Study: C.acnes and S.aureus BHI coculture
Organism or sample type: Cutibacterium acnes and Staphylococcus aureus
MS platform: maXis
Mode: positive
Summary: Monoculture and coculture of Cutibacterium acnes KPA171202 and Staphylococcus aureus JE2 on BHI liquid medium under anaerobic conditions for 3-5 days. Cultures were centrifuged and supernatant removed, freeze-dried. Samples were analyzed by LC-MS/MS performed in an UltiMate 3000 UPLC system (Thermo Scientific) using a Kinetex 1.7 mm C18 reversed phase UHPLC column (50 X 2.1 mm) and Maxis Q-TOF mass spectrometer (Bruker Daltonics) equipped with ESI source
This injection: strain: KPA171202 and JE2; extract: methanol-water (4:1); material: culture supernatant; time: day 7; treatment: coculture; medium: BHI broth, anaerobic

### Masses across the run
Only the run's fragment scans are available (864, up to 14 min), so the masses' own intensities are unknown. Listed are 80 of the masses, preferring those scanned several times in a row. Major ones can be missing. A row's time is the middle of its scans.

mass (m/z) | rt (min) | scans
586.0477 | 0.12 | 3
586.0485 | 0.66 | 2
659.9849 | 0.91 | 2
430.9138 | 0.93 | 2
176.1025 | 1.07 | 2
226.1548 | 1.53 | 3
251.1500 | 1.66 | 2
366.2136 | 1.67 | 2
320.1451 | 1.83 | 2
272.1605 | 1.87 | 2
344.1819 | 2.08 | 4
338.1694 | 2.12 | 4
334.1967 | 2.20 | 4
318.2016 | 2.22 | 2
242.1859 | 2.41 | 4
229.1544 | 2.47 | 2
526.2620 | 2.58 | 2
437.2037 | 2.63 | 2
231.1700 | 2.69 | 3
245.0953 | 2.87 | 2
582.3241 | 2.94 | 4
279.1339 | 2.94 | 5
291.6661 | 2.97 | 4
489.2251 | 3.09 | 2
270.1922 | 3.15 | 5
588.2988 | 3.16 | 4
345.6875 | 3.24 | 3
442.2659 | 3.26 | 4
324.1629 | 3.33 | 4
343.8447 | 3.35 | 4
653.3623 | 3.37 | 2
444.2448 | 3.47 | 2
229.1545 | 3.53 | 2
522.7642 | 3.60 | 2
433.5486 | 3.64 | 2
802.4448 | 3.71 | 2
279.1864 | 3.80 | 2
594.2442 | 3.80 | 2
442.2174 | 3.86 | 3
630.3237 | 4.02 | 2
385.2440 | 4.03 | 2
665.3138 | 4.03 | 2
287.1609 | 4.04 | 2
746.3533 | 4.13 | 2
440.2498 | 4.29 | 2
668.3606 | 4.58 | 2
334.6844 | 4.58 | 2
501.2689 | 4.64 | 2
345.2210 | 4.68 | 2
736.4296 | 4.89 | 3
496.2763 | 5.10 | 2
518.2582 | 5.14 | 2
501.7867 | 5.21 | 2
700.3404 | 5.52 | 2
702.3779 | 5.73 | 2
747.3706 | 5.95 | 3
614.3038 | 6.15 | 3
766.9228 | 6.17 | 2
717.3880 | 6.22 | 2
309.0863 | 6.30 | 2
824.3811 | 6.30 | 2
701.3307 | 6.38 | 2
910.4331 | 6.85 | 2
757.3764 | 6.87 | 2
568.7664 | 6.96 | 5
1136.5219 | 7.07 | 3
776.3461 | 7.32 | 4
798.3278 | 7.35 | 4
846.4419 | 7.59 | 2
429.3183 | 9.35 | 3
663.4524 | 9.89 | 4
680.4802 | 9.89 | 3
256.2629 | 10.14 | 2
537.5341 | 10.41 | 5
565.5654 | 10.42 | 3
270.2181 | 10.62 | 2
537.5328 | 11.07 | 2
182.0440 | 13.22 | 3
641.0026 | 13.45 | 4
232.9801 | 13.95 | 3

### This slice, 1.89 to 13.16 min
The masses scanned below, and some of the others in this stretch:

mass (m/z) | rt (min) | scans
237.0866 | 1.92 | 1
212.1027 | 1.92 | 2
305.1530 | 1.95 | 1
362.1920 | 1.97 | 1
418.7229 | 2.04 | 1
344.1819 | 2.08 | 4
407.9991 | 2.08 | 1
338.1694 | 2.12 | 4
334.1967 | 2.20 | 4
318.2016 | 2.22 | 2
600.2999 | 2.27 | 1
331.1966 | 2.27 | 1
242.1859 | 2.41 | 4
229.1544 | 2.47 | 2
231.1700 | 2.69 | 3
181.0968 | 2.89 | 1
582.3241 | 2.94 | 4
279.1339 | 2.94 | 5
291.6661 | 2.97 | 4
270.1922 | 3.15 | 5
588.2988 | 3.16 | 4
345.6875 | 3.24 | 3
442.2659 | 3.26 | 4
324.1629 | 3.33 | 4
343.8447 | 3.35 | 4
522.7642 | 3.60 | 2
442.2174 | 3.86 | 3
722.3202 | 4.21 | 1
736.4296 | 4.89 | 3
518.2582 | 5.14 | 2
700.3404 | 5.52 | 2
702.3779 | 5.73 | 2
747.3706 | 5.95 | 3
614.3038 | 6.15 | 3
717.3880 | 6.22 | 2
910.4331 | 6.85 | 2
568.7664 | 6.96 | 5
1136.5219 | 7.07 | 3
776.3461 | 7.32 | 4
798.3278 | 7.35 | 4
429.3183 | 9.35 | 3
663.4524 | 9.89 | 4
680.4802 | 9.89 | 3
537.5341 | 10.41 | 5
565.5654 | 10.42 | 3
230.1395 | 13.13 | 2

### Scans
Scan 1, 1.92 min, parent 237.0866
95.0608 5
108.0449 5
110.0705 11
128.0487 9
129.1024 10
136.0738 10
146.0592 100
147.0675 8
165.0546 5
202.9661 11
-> Likely formula C11H12N2O4 ([M+H]+, ion C11H13N2O4+). A better scan would help confirm this.
Fragment ions:
165.0546: C9H9O3+ loss of C2H4N2O
146.0592: C9H8NO+ loss of C2H5NO3
128.0487: C9H6N+
95.0608: C5H7N2+
Candidates for C11H12N2O4 [M+H]+, with the chance of each:
0.19 Formylkynurenine, NC(CC(=O)c1ccccc1NC=O)C(=O)O
0.05 3-(3-hydroxy-2-oxo-2,3-dihydro-1H-indol-3-yl)-alanine, NC(CC1(O)C(=O)Nc2ccccc21)C(=O)O
0.76 not listed

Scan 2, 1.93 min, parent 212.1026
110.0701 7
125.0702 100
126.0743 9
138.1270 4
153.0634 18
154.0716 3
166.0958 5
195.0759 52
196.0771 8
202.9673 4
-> Likely formula C9H13N3O3 ([M+H]+, ion C9H14N3O3+). Likely class: Carboxylic acids and derivatives. A better scan would help confirm this.
Fragment ions:
195.0759: C9H11N2O3+ loss of NH3
166.0958: C8H12N3O+ loss of CH2O2
125.0702: C6H9N2O+ loss of C3H5NO2
110.0701: C5H8N3+

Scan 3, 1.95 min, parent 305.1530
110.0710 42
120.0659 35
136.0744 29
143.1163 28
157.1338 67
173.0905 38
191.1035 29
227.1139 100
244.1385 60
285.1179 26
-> Small ions: 173.0905 C7H13N2O3+, 110.0710 C5H8N3+. Often a marker: 110.0710 (histidine immonium); isomers are possible. No confident formula. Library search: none.

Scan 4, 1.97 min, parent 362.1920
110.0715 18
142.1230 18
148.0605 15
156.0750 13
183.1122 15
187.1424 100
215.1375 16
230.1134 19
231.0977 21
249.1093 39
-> Best ion formula, uncertain: C15H28N3O7+.
Fragment ions:
249.1093: C12H15N3O3+•
230.1134: C9H16N3O4+
215.1375: C10H19N2O3+
187.1424: C9H19N2O2+
183.1122: C9H15N2O2+
156.0750: C6H10N3O2+
148.0605: C5H10NO4+
142.1230: C8H16NO+
110.0715: C5H8N3+

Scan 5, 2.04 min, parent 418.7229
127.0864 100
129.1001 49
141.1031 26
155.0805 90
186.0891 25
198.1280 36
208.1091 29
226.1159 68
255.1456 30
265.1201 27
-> Small ions: 127.0864 C6H11N2O+. No confident formula. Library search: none.

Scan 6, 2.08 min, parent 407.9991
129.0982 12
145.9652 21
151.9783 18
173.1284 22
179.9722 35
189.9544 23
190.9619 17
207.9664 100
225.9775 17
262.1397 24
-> Likely inorganic or metal-containing ion.

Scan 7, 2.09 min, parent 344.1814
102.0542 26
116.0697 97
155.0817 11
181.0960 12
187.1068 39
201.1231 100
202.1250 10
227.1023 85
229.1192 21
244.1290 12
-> Best ion formula, uncertain: C15H26N3O6+.
Fragment ions:
229.1192: C13H15N3O+•
227.1023: C10H15N2O4+
201.1231: C9H17N2O3+
187.1068: C8H15N2O3+
181.0960: C9H13N2O2+
155.0817: C7H11N2O2+
116.0697: C5H10NO2+
102.0542: C4H8NO2+

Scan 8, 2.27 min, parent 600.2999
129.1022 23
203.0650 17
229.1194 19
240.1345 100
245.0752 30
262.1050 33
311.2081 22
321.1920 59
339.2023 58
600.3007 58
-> Small ions: 129.1022 C6H13N2O+. No confident formula. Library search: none.

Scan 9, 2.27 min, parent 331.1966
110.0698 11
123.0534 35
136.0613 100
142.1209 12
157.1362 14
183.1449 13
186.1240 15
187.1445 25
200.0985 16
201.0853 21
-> Best ion formula, uncertain: C14H27N4O5+. A better scan would help confirm this.

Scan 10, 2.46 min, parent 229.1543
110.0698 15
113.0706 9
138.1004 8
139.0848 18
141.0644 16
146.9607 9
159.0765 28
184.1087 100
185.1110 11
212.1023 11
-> Composition C11H21N2O3+; not identified further. Possibly formed in the source.
Fragment ions:
159.0765: C6H11N2O3+ loss of C5H10
141.0644: C6H9N2O2+ loss of C5H12O
113.0706: C5H9N2O+

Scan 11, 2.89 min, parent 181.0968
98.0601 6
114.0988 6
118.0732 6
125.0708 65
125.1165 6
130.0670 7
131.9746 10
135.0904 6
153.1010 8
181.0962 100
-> Composition C9H13N2O2+; not identified further.
Fragment ions:
181.0962: C9H13N2O2+ (precursor)
153.1010: C8H13N2O+ loss of CO
135.0904: C8H11N2+ loss of CH2O2
125.0708: C6H9N2O+ loss of C3H4O
98.0601: C5H8NO+ loss of C4H5NO

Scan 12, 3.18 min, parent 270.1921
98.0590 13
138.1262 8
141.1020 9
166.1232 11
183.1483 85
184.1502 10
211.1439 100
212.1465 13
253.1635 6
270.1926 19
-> Likely formula C12H23N5O2 ([M+H]+, ion C12H24N5O2+). Likely class: Carboxylic acids and derivatives.
Fragment ions:
270.1926: C12H24N5O2+ (precursor)
211.1439: C11H19N2O2+ loss of CH5N3
183.1483: C10H19N2O+ loss of C2H5N3O
141.1020: C7H13N2O+
138.1262: C9H16N+
98.0590: C5H8NO+
Candidates for C12H23N5O2 [M+H]+, with the chance of each:
0.44 cyclo(L-Leu-Arg), CC(C)CC1NC(=O)C(CCCNC(=N)N)NC1=O
0.07 CCC(C)C1NC(=O)C(CCCNC(=N)N)NC1=O (in silico)
0.49 not listed

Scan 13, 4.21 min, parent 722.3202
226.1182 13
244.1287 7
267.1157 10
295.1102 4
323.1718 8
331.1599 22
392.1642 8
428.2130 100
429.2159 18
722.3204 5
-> Best ion formula, uncertain: C32H48N7O10S+.
Fragment ions:
722.3204: C32H48N7O10S+ (precursor)
428.2130: C18H30N5O7+
331.1599: C13H23N4O6+
226.1182: C10H16N3O3+
Candidates for C32H47N7O10S [M+H]+, with the chance of each:
0.10 CS(=O)CCC(N)C(=O)NC(Cc1ccccc1)C(=O)N1CCCC1C(=O)N1CCCC1C(=O)NC(CCC(N)=O)C(=O)NC(CO)C(=O)O (in silico)
0.90 not listed

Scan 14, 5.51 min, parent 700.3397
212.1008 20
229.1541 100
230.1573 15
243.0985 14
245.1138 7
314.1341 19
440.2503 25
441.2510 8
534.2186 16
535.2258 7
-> Formula C38H43F2N7O4 ([M+H]+), rings plus double bonds: 20. No structure assigned.
Fragment ions:
229.1541: C11H21N2O3+
212.1008: C7H12N6O2+•

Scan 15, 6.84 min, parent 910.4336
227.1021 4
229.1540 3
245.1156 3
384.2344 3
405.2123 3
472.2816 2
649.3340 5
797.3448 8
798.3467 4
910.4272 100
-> No confident formula. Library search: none.

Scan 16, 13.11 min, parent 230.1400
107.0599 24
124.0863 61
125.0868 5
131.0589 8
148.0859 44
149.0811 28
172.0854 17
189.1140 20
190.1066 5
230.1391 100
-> Composition C12H16N5+; not identified further. Likely class: Diazines.
Fragment ions:
230.1391: C12H16N5+ (precursor)
172.0854: C10H10N3+ loss of C2H6N2
149.0811: C7H9N4+ loss of C5H7N
148.0859: C8H10N3+ loss of C4H6N2
131.0589: C8H7N2+ loss of C4H9N3
124.0863: C6H10N3+
107.0599: C6H7N2+

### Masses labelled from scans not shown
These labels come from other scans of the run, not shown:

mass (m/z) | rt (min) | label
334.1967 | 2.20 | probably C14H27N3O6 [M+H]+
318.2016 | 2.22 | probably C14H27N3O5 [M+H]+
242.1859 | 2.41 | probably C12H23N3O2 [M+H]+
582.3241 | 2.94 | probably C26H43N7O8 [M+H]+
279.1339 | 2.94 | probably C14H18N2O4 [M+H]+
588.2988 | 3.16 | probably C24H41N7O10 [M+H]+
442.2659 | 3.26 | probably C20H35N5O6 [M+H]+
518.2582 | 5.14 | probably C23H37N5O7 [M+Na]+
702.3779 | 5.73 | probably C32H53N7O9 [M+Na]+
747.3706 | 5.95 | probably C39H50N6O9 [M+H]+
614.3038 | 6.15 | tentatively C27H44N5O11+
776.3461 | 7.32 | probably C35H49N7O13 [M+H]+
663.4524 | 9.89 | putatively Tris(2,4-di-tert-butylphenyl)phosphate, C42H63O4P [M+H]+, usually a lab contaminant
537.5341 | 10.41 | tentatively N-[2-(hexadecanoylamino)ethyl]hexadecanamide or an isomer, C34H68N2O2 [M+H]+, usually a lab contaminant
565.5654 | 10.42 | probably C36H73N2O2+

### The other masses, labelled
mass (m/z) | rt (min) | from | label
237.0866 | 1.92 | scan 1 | probably C11H12N2O4 [M+H]+
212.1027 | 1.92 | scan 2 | probably C9H13N3O3 [M+H]+
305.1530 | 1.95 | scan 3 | unknown
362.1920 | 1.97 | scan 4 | tentatively C15H28N3O7+
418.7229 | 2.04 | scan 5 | unknown
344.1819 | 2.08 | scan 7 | tentatively C15H26N3O6+
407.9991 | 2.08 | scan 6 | probably an inorganic or metal-containing ion
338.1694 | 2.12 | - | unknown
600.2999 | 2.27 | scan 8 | unknown
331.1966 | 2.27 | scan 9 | tentatively C14H27N4O5+
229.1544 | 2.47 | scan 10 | probably C11H21N2O3+
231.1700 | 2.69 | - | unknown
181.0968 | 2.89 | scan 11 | C9H13N2O2+
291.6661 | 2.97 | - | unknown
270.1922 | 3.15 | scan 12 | probably C12H23N5O2 [M+H]+
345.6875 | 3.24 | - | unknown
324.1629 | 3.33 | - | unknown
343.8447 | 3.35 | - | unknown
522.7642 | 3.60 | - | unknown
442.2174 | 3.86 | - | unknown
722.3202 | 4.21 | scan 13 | tentatively C32H48N7O10S+
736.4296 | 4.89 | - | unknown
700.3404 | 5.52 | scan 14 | probably C38H43F2N7O4 [M+H]+
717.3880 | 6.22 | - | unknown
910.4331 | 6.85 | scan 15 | unknown
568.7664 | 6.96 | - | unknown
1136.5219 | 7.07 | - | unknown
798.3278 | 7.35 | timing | probably [M+Na]+ of the molecule that gives 776.3461 (C35H49N7O13)
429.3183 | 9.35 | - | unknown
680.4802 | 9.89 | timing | probably [M+NH4]+ of the molecule that gives 663.4524 (putatively Tris(2,4-di-tert-butylphenyl)phosphate), usually a lab contaminant
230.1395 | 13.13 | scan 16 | C12H16N5+

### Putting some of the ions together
- At 7.32 min, 2 masses probably come from one molecule, C35H49N7O13: 776.3461 [M+H]+ and 798.3278 [M+Na]+.
- At 9.89 min, 2 masses probably come from one molecule, putatively Tris(2,4-di-tert-butylphenyl)phosphate (C42H63O4P), usually a lab contaminant: 663.4524 [M+H]+ and 680.4802 [M+NH4]+.